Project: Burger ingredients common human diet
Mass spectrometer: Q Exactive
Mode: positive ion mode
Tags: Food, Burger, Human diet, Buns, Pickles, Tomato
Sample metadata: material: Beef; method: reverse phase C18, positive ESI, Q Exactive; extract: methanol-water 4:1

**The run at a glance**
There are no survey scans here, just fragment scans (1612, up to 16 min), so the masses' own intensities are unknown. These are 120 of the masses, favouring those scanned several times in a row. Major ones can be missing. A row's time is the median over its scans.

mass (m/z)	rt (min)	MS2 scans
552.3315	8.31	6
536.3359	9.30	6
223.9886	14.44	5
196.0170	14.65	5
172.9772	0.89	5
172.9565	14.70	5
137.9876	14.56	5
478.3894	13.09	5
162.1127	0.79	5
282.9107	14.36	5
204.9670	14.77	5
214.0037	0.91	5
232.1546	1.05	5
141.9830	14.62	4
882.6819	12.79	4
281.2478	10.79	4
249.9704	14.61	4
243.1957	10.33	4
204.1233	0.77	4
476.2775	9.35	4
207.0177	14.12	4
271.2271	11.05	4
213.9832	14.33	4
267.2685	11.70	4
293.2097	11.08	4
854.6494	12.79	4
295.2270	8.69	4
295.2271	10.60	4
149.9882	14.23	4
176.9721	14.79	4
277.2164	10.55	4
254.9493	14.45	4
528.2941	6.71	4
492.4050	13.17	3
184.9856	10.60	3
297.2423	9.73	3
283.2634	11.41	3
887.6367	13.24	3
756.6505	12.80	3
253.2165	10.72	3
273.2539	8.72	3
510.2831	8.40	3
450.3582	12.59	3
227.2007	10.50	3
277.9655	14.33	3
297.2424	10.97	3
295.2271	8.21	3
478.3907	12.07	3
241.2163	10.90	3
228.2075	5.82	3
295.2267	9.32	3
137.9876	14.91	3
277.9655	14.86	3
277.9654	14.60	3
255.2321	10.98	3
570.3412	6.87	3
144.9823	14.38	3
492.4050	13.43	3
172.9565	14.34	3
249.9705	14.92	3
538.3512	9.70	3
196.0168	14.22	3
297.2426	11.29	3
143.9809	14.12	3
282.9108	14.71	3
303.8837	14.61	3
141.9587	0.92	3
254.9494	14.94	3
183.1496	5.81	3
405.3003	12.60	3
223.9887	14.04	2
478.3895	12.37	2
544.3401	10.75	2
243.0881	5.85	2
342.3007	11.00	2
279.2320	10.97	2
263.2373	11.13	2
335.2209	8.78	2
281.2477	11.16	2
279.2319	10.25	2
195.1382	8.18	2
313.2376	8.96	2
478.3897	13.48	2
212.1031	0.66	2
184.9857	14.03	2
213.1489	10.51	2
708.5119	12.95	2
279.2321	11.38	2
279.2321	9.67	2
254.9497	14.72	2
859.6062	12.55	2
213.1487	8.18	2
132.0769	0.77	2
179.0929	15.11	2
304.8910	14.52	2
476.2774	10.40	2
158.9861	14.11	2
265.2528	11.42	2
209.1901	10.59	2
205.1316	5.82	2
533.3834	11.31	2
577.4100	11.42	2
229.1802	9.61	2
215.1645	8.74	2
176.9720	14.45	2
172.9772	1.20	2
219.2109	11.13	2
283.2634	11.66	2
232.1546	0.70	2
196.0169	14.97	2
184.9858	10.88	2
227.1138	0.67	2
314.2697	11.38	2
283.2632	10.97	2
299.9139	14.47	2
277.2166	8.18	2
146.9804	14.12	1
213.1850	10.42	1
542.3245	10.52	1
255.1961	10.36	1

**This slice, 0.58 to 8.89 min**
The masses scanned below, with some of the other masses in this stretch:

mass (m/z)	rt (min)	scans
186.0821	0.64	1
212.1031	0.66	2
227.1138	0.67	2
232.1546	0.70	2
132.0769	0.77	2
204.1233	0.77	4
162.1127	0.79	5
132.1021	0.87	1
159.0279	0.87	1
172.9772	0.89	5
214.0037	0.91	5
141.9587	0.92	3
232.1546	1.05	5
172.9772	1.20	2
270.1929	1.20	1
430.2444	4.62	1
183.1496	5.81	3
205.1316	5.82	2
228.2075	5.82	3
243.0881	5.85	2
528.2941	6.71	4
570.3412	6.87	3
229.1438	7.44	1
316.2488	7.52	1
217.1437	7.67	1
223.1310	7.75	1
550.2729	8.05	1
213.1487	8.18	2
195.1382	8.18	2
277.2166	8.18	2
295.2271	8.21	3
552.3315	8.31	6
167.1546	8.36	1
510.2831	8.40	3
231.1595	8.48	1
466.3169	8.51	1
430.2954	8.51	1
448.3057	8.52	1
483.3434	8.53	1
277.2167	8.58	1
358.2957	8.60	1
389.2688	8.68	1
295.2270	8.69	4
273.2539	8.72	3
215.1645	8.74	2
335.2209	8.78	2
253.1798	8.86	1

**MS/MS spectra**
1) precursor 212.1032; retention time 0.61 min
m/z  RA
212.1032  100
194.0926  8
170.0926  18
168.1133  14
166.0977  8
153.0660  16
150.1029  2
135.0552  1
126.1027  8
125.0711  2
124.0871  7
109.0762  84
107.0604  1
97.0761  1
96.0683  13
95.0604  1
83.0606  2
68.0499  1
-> [M+H]+ of C9H13N3O3; probably N-Acetyl-3-methylhistidine, CC(=O)NC(Cc1cncn1C)C(=O)O or a near isomer. Confidence 0.71. Class: Carboxylic acids and derivatives.
Peaks: 109.0762: C6H9N2+; 124.0871: C6H10N3+; 126.1027: C6H12N3+; 153.0660: C7H9N2O2+; 166.0977: C8H12N3O+; 168.1133: C8H14N3O+; 170.0926: C7H12N3O2+; 194.0926: C9H12N3O2+; 212.1032: C9H14N3O3+ precursor
Ranked candidates for C9H13N3O3 [M+H]+: N-Acetyl-3-methylhistidine, CC(=O)NC(Cc1cncn1C)C(=O)O (0.49); N-Acetyl-1-methyl-histidine, CC(=O)NC(Cc1cn(C)cn1)C(=O)O (0.07); none of these (0.44)

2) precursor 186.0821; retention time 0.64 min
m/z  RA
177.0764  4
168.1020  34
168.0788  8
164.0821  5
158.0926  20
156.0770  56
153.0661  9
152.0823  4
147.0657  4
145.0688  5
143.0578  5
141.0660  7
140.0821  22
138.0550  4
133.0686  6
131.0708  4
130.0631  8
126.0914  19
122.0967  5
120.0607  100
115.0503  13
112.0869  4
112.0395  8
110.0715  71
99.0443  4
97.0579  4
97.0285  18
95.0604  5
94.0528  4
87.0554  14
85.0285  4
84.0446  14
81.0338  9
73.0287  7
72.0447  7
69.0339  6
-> Small ions: 126.0914 C7H12NO+, 110.0715 C5H8N3+, 95.0604 C5H7N2+. Possible markers: 110.0715 (histidine immonium).

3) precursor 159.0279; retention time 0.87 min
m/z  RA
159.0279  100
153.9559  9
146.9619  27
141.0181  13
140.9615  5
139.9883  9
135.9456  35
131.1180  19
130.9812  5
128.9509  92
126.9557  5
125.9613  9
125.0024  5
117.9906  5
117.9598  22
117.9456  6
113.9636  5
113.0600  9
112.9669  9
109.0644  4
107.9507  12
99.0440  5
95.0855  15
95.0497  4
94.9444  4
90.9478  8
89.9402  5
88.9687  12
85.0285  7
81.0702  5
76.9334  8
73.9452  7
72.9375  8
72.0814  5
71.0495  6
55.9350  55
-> Likely inorganic or metal-containing ion. Confidence 0.80.

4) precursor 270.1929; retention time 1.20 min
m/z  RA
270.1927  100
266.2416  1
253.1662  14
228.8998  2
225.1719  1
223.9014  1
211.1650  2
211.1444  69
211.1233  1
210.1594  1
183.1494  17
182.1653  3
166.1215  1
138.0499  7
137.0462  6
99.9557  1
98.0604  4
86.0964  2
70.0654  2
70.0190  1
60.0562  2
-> [M+H]+ of C12H23N5O2; a weak lead is cyclo(L-Leu-Arg), CC(C)CC1NC(=O)C(CCCNC(=N)N)NC1=O or something close to it. Confidence 0.51.
Peaks: 98.0604: C5H8NO+; 137.0462: C5H5N4O+; 182.1653: C10H20N3+; 183.1494: C10H19N2O+; 211.1444: C11H19N2O2+; 253.1662: C12H21N4O2+; 270.1927: C12H24N5O2+ precursor
Ranked candidates for C12H23N5O2 [M+H]+: cyclo(L-Leu-Arg), CC(C)CC1NC(=O)C(CCCNC(=N)N)NC1=O (0.36); CCC(C)C1NC(=O)C(CCCNC(=N)N)NC1=O (in silico) (0.08); none of these (0.56)

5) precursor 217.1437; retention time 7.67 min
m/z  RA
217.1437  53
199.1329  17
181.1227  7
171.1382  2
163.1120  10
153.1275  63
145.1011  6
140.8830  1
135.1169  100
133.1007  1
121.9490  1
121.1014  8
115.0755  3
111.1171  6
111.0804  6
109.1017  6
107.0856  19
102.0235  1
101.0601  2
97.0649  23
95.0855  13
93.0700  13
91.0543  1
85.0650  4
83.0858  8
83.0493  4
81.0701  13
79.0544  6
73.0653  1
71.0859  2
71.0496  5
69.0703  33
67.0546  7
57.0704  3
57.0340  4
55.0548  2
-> Likely Undecanedioic acid, O=C(O)CCCCCCCCCC(=O)O (C11H20O4, [M+H]+). Confidence 0.86.
Peaks: 57.0340: C3H5O+; 67.0546: C5H7+; 69.0703: C5H9+; 71.0496: C4H7O+; 79.0544: C6H7+; 81.0701: C6H9+; 83.0858: C6H11+; 93.0700: C7H9+; 95.0855: C7H11+; 97.0649: C6H9O+; 107.0856: C8H11+; 109.1017: C8H13+; 111.0804: C7H11O+; 111.1171: C8H15+; 121.1014: C9H13+; 135.1169: C10H15+; 145.1011: C11H13+; 153.1275: C10H17O+; 163.1120: C11H15O+; 181.1227: C11H17O2+; 199.1329: C11H19O3+; 217.1437: C11H21O4+ precursor
Ranked candidates for C11H20O4 [M+H]+: Undecanedioic acid, O=C(O)CCCCCCCCCC(=O)O (0.86); none of these (0.14)

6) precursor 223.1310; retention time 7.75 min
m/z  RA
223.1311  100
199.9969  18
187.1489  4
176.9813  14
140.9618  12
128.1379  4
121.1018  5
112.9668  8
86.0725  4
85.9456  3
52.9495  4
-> Composition C11H20NaO3+; not identified further. This ion alone may not settle the call.

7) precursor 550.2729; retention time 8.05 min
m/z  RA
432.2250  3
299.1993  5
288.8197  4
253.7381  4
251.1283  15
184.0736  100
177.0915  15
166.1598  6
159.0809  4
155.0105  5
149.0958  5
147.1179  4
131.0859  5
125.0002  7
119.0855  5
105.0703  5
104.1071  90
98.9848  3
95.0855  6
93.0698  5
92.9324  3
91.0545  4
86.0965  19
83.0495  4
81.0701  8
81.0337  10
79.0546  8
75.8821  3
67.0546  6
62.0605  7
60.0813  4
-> Small ions: 166.1598 C11H20N+, 105.0703 C8H9+, 104.1071 C5H14NO+, 95.0855 C7H11+, 93.0698 C7H9+, 86.0965 C5H12N+, 81.0701 C6H9+, 81.0337 C5H5O+, 79.0546 C6H7+, 67.0546 C5H7+, 62.0605 C2H8NO+. Possible markers: 104.1071 (choline).

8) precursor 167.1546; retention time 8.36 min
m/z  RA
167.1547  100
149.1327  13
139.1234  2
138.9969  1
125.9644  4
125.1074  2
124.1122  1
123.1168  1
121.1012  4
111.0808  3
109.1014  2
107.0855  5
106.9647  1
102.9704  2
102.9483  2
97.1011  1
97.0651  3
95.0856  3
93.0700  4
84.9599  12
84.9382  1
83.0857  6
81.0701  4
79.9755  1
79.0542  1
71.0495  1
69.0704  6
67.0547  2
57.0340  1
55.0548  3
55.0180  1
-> Ion formula probably C10H19N2+. The call may need more than this one scan. Confidence 0.83.
Peaks: 55.0548: C4H7+; 67.0547: C5H7+; 69.0704: C5H9+; 79.0542: C6H7+; 81.0701: C6H9+; 83.0857: C6H11+; 93.0700: C7H9+; 95.0856: C7H11+; 97.1011: C7H13+; 107.0855: C8H11+; 109.1014: C8H13+; 121.1012: C9H13+; 123.1168: C9H15+; 124.1122: C8H14N+; 125.1074: C7H13N2+; 139.1234: C8H15N2+; 167.1547: C10H19N2+ precursor

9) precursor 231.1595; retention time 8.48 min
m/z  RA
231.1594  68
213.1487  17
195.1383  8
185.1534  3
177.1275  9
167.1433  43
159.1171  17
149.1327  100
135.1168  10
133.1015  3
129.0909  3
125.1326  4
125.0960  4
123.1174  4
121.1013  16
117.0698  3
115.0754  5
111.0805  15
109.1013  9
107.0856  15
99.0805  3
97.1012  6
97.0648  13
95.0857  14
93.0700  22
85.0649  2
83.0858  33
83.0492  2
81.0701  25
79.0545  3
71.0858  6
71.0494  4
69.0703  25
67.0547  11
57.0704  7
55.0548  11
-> Ion C12H23O4+, likely [M+H]+ of C12H22O4; structure open. Confidence 0.97.
Peaks: 55.0548: C4H7+; 57.0704: C4H9+; 67.0547: C5H7+; 69.0703: C5H9+; 71.0494: C4H7O+; 71.0858: C5H11+; 81.0701: C6H9+; 83.0858: C6H11+; 93.0700: C7H9+; 95.0857: C7H11+; 97.0648: C6H9O+; 97.1012: C7H13+; 107.0856: C8H11+; 109.1013: C8H13+; 111.0805: C7H11O+; 115.0754: C6H11O2+; 121.1013: C9H13+; 125.0960: C8H13O+; 135.1168: C10H15+; 149.1327: C11H17+; 159.1171: C12H15+; 167.1433: C11H19O+; 177.1275: C12H17O+; 195.1383: C12H19O2+; 213.1487: C12H21O3+; 231.1594: C12H23O4+ precursor
Ranked candidates for C12H22O4 [M+H]+: Dodecanedioic acid, O=C(O)CCCCCCCCCCC(=O)O (0.39); none of these (0.61)

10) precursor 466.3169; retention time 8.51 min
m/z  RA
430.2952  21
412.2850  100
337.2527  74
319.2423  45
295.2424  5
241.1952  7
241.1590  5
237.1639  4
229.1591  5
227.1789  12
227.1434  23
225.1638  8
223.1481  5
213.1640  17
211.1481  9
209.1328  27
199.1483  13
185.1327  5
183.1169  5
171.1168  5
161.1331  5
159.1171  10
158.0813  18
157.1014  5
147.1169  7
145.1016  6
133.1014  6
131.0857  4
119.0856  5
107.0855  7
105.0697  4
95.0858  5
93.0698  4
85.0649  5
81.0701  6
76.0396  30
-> Putatively glycocholic acid (C26H43NO6, [M+H]+): CC(CCC(O)=NCC(=O)O)C1CCC2C3C(O)CC4CC(O)CCC4(C)C3CC(O)C12C. Class: Lipids and lipid-like molecules > Steroids and steroid derivatives.
Peaks: 76.0396: C2H6NO2+; 81.0701: C6H9+; 85.0649: C5H9O+; 93.0698: C7H9+; 95.0858: C7H11+; 105.0697: C8H9+; 107.0855: C8H11+; 119.0856: C9H11+; 131.0857: C10H11+; 133.1014: C10H13+; 145.1016: C11H13+; 147.1169: C11H15+; 157.1014: C12H13+; 158.0813: C7H12NO3+; 159.1171: C12H15+; 161.1331: C12H17+; 171.1168: C13H15+; 183.1169: C14H15+; 185.1327: C14H17+; 199.1483: C15H19+; 209.1328: C16H17+; 211.1481: C16H19+; 213.1640: C16H21+; 223.1481: C17H19+; 225.1638: C17H21+; 227.1434: C16H19O+; 227.1789: C17H23+; 229.1591: C16H21O+; 237.1639: C18H21+; 241.1952: C18H25+; 319.2423: C24H31+; 337.2527: C24H33O+; 412.2850: C26H38NO3+; 430.2952: C26H40NO4+

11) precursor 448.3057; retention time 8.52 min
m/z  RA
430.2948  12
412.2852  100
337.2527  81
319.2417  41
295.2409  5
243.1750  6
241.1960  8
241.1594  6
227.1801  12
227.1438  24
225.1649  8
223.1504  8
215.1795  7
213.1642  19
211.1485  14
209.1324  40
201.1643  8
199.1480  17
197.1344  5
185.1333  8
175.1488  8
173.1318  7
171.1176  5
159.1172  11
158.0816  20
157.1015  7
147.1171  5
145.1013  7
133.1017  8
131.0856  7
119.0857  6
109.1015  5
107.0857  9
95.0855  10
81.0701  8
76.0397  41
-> Appears at about the same time as scan 10, and together they fit one molecule, C26H43NO6, as [M+H]+ there and [M+H-H2O]+ here. [M+H-H2O]+, C26H43NO6, CC(CCC(O)=NCC(=O)O)C1CCC2C3C(O)CC4CC(O)CCC4(C)C3CC(O)C12C, glycocholic acid [level 2]. Class: Lipids and lipid-like molecules > Steroids and steroid derivatives.
Peaks: 76.0397: C2H6NO2+; 81.0701: C6H9+; 95.0855: C7H11+; 107.0857: C8H11+; 109.1015: C8H13+; 119.0857: C9H11+; 131.0856: C10H11+; 133.1017: C10H13+; 145.1013: C11H13+; 147.1171: C11H15+; 157.1015: C12H13+; 158.0816: C7H12NO3+; 159.1172: C12H15+; 171.1176: C13H15+; 173.1318: C13H17+; 185.1333: C14H17+; 199.1480: C15H19+; 201.1643: C15H21+; 209.1324: C16H17+; 211.1485: C16H19+; 213.1642: C16H21+; 225.1649: C17H21+; 227.1438: C16H19O+; 227.1801: C17H23+; 241.1594: C17H21O+; 241.1960: C18H25+; 319.2417: C24H31+; 337.2527: C24H33O+; 412.2852: C26H38NO3+; 430.2948: C26H40NO4+

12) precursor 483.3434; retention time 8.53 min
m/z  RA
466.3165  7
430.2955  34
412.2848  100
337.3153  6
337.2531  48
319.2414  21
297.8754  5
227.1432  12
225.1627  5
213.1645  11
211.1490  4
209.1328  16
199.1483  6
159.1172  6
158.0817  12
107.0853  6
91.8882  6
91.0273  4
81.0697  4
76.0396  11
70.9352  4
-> Comes out with scan 10, and together they fit one molecule, C26H43NO6, as [M+H]+ there and [M+NH4]+ here. C26H43NO6, [M+NH4]+: glycocholic acid or an isomer (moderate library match). CC(CCC(O)=NCC(=O)O)C1CCC2C3C(O)CC4CC(O)CCC4(C)C3CC(O)C12C.
Peaks: 76.0396: C2H6NO2+; 158.0817: C7H12NO3+; 209.1328: C16H17+; 213.1645: C16H21+; 227.1432: C16H19O+; 319.2414: C24H31+; 337.2531: C24H33O+; 412.2848: C26H38NO3+

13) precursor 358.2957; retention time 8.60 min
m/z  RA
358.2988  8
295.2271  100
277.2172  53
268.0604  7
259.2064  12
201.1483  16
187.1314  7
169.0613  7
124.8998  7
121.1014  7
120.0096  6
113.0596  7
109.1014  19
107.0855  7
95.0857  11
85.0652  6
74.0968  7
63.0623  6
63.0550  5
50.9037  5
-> Composition C20H40NO4+; not identified further. Confidence 0.93.
Peaks: 85.0652: C5H9O+; 95.0857: C7H11+; 107.0855: C8H11+; 109.1014: C8H13+; 113.0596: C6H9O2+; 121.1014: C9H13+; 201.1483: C11H21O3+; 259.2064: C18H27O+; 277.2172: C18H29O2+; 295.2271: C18H31O3+; 358.2988: C20H40NO4+ precursor

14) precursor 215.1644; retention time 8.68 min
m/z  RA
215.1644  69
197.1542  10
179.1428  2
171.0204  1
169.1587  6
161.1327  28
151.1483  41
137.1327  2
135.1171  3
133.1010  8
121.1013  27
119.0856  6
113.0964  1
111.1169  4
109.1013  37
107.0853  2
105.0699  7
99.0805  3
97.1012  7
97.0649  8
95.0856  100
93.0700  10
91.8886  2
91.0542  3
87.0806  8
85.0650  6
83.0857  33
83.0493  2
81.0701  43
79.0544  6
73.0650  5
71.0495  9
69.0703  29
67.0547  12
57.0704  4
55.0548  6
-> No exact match. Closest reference: Dodecanedioic acid, O=C(O)CCCCCCCCCCC(=O)O ([M+H-H2O]+ 213.1485), shifted by +2.0157 (+H2). That gives C12H23O3+. Probably two more hydrogens (a reduced form); the site is not known. The scaffold is a hypothesis.
Peaks: 55.0548: C4H7+; 57.0704: C4H9+; 67.0547: C5H7+; 69.0703: C5H9+; 71.0495: C4H7O+; 73.0650: C4H9O+; 79.0544: C6H7+; 81.0701: C6H9+; 83.0493: C5H7O+; 83.0857: C6H11+; 85.0650: C5H9O+; 87.0806: C5H11O+; 91.0542: C7H7+; 93.0700: C7H9+; 95.0856: C7H11+; 97.0649: C6H9O+; 97.1012: C7H13+; 99.0805: C6H11O+; 105.0699: C8H9+; 107.0853: C8H11+; 109.1013: C8H13+; 111.1169: C8H15+; 113.0964: C7H13O+; 119.0856: C9H11+; 121.1013: C9H13+; 133.1010: C10H13+; 135.1171: C10H15+; 137.1327: C10H17+; 151.1483: C11H19+; 161.1327: C12H17+; 169.1587: C11H21O+; 215.1644: C12H23O3+ precursor

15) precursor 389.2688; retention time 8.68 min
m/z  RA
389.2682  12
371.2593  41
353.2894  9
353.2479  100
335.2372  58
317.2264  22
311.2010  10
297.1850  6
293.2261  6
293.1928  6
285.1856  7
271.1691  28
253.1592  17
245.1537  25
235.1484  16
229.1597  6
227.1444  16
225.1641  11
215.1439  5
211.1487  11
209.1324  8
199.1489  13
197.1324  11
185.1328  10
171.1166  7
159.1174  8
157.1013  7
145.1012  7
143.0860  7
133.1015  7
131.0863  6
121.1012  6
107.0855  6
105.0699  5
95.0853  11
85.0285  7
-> Composition C24H37O4+; not identified further. Confidence 1.00.
Peaks: 85.0285: C4H5O2+; 95.0853: C7H11+; 105.0699: C8H9+; 107.0855: C8H11+; 121.1012: C9H13+; 131.0863: C10H11+; 133.1015: C10H13+; 143.0860: C11H11+; 145.1012: C11H13+; 157.1013: C12H13+; 159.1174: C12H15+; 171.1166: C13H15+; 185.1328: C14H17+; 197.1324: C15H17+; 199.1489: C15H19+; 209.1324: C16H17+; 211.1487: C16H19+; 215.1439: C15H19O+; 225.1641: C17H21+; 229.1597: C16H21O+; 245.1537: C16H21O2+; 271.1691: C18H23O2+; 285.1856: C19H25O2+; 293.2261: C22H29+; 311.2010: C21H27O2+; 317.2264: C24H29+; 335.2372: C24H31O+; 353.2479: C24H33O2+; 371.2593: C24H35O3+; 389.2682: C24H37O4+ precursor

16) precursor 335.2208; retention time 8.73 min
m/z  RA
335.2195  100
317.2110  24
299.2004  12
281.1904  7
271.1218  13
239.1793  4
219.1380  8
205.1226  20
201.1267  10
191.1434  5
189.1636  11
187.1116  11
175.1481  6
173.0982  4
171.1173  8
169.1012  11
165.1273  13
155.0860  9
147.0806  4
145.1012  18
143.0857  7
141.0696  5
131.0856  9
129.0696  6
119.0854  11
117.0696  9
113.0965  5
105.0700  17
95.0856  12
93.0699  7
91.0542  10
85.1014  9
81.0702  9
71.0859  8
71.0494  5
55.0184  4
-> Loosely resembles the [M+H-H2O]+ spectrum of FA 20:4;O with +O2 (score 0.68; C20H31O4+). Losses from the precursor: H2O to 317.2110, 2 H2O to 299.2004, C6H10O4 to 189.1636. Small ions: 171.1173 C13H15+, 165.1273 C11H17O+, 145.1012 C11H13+, 143.0857 C11H11+, 131.0856 C10H11+, 129.0696 C10H9+, 119.0854 C9H11+, 117.0696 C9H9+, 113.0965 C7H13O+, 105.0700 C8H9+, 95.0856 C7H11+, 93.0699 C7H9+, 91.0542 C7H7+, 85.1014 C6H13+, 81.0702 C6H9+, 71.0859 C5H11+, 71.0494 C4H7O+, 55.0184 C3H3O+. Possible markers: 91.0542 (benzyl or tropylium).

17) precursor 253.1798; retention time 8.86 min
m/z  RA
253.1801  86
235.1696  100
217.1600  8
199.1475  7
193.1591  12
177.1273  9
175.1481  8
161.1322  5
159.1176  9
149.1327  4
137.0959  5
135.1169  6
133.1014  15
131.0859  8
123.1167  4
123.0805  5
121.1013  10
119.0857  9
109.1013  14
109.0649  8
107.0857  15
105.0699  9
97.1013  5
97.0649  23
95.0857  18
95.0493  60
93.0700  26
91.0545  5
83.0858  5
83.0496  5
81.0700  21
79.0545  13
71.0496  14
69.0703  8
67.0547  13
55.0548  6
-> Ion C15H25O3+, likely [M+H]+ of C15H24O3; structure open. Confidence 0.76.
Peaks: 55.0548: C4H7+; 67.0547: C5H7+; 69.0703: C5H9+; 71.0496: C4H7O+; 79.0545: C6H7+; 81.0700: C6H9+; 83.0496: C5H7O+; 83.0858: C6H11+; 91.0545: C7H7+; 93.0700: C7H9+; 95.0493: C6H7O+; 95.0857: C7H11+; 97.0649: C6H9O+; 97.1013: C7H13+; 105.0699: C8H9+; 107.0857: C8H11+; 109.0649: C7H9O+; 109.1013: C8H13+; 119.0857: C9H11+; 121.1013: C9H13+; 123.0805: C8H11O+; 123.1167: C9H15+; 131.0859: C10H11+; 133.1014: C10H13+; 135.1169: C10H15+; 137.0959: C9H13O+; 149.1327: C11H17+; 159.1176: C12H15+; 161.1322: C12H17+; 175.1481: C13H19+; 177.1273: C12H17O+; 193.1591: C13H21O+; 199.1475: C15H19+; 217.1600: C15H21O+; 235.1696: C15H23O2+; 253.1801: C15H25O3+ precursor

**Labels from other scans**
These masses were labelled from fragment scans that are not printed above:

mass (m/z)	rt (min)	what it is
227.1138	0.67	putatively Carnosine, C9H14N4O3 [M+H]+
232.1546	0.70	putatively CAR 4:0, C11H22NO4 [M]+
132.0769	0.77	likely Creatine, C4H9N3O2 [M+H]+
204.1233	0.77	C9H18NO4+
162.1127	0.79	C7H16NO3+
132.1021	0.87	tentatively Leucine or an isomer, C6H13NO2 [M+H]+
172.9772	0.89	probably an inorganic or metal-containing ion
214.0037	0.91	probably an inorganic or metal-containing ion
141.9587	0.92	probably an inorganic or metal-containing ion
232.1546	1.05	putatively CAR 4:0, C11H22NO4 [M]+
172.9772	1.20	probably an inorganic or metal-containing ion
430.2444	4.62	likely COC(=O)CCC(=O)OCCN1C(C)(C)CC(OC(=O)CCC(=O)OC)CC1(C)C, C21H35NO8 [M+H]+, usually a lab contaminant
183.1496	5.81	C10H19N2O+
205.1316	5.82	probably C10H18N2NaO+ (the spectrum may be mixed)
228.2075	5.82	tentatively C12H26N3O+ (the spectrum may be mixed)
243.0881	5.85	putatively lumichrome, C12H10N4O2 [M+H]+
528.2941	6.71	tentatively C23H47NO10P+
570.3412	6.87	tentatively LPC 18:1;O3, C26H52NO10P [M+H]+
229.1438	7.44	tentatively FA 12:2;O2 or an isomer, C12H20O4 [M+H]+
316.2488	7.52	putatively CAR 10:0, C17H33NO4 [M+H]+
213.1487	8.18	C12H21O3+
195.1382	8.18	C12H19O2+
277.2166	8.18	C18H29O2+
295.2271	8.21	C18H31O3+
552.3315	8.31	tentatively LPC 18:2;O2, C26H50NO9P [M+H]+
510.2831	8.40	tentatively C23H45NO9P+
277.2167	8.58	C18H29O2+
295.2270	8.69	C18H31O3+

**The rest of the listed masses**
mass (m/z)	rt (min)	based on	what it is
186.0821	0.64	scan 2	unlabelled
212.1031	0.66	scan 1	likely N-Acetyl-3-methylhistidine or an isomer, C9H13N3O3 [M+H]+
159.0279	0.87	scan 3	probably an inorganic or metal-containing ion
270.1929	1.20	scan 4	tentatively cyclo(L-Leu-Arg) or an isomer, C12H23N5O2 [M+H]+
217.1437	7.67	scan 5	likely Undecanedioic acid, C11H20O4 [M+H]+
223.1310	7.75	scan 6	probably C11H20NaO3+
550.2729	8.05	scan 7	unlabelled
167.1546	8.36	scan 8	tentatively C10H19N2+
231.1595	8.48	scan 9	probably C12H22O4 [M+H]+
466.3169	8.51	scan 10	putatively glycocholic acid, C26H43NO6 [M+H]+
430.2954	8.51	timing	probably [M+H-2H2O]+ of the molecule that gives 466.3169 (putatively glycocholic acid)
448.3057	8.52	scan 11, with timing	probably [M+H-H2O]+ of the molecule that gives 466.3169 (putatively glycocholic acid)
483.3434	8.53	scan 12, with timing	probably [M+NH4]+ of the molecule that gives 466.3169 (putatively glycocholic acid)
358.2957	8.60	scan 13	C20H40NO4+
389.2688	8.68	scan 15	C24H37O4+
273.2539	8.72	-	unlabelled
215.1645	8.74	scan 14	C12H23O3+
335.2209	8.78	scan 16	unlabelled
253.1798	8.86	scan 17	probably C15H24O3 [M+H]+

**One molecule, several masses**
- At 8.51 min, 4 masses probably come from one molecule, putatively glycocholic acid (C26H43NO6): 466.3169 [M+H]+, 483.3434 [M+NH4]+, 448.3057 [M+H-H2O]+ and 430.2954 [M+H-2H2O]+.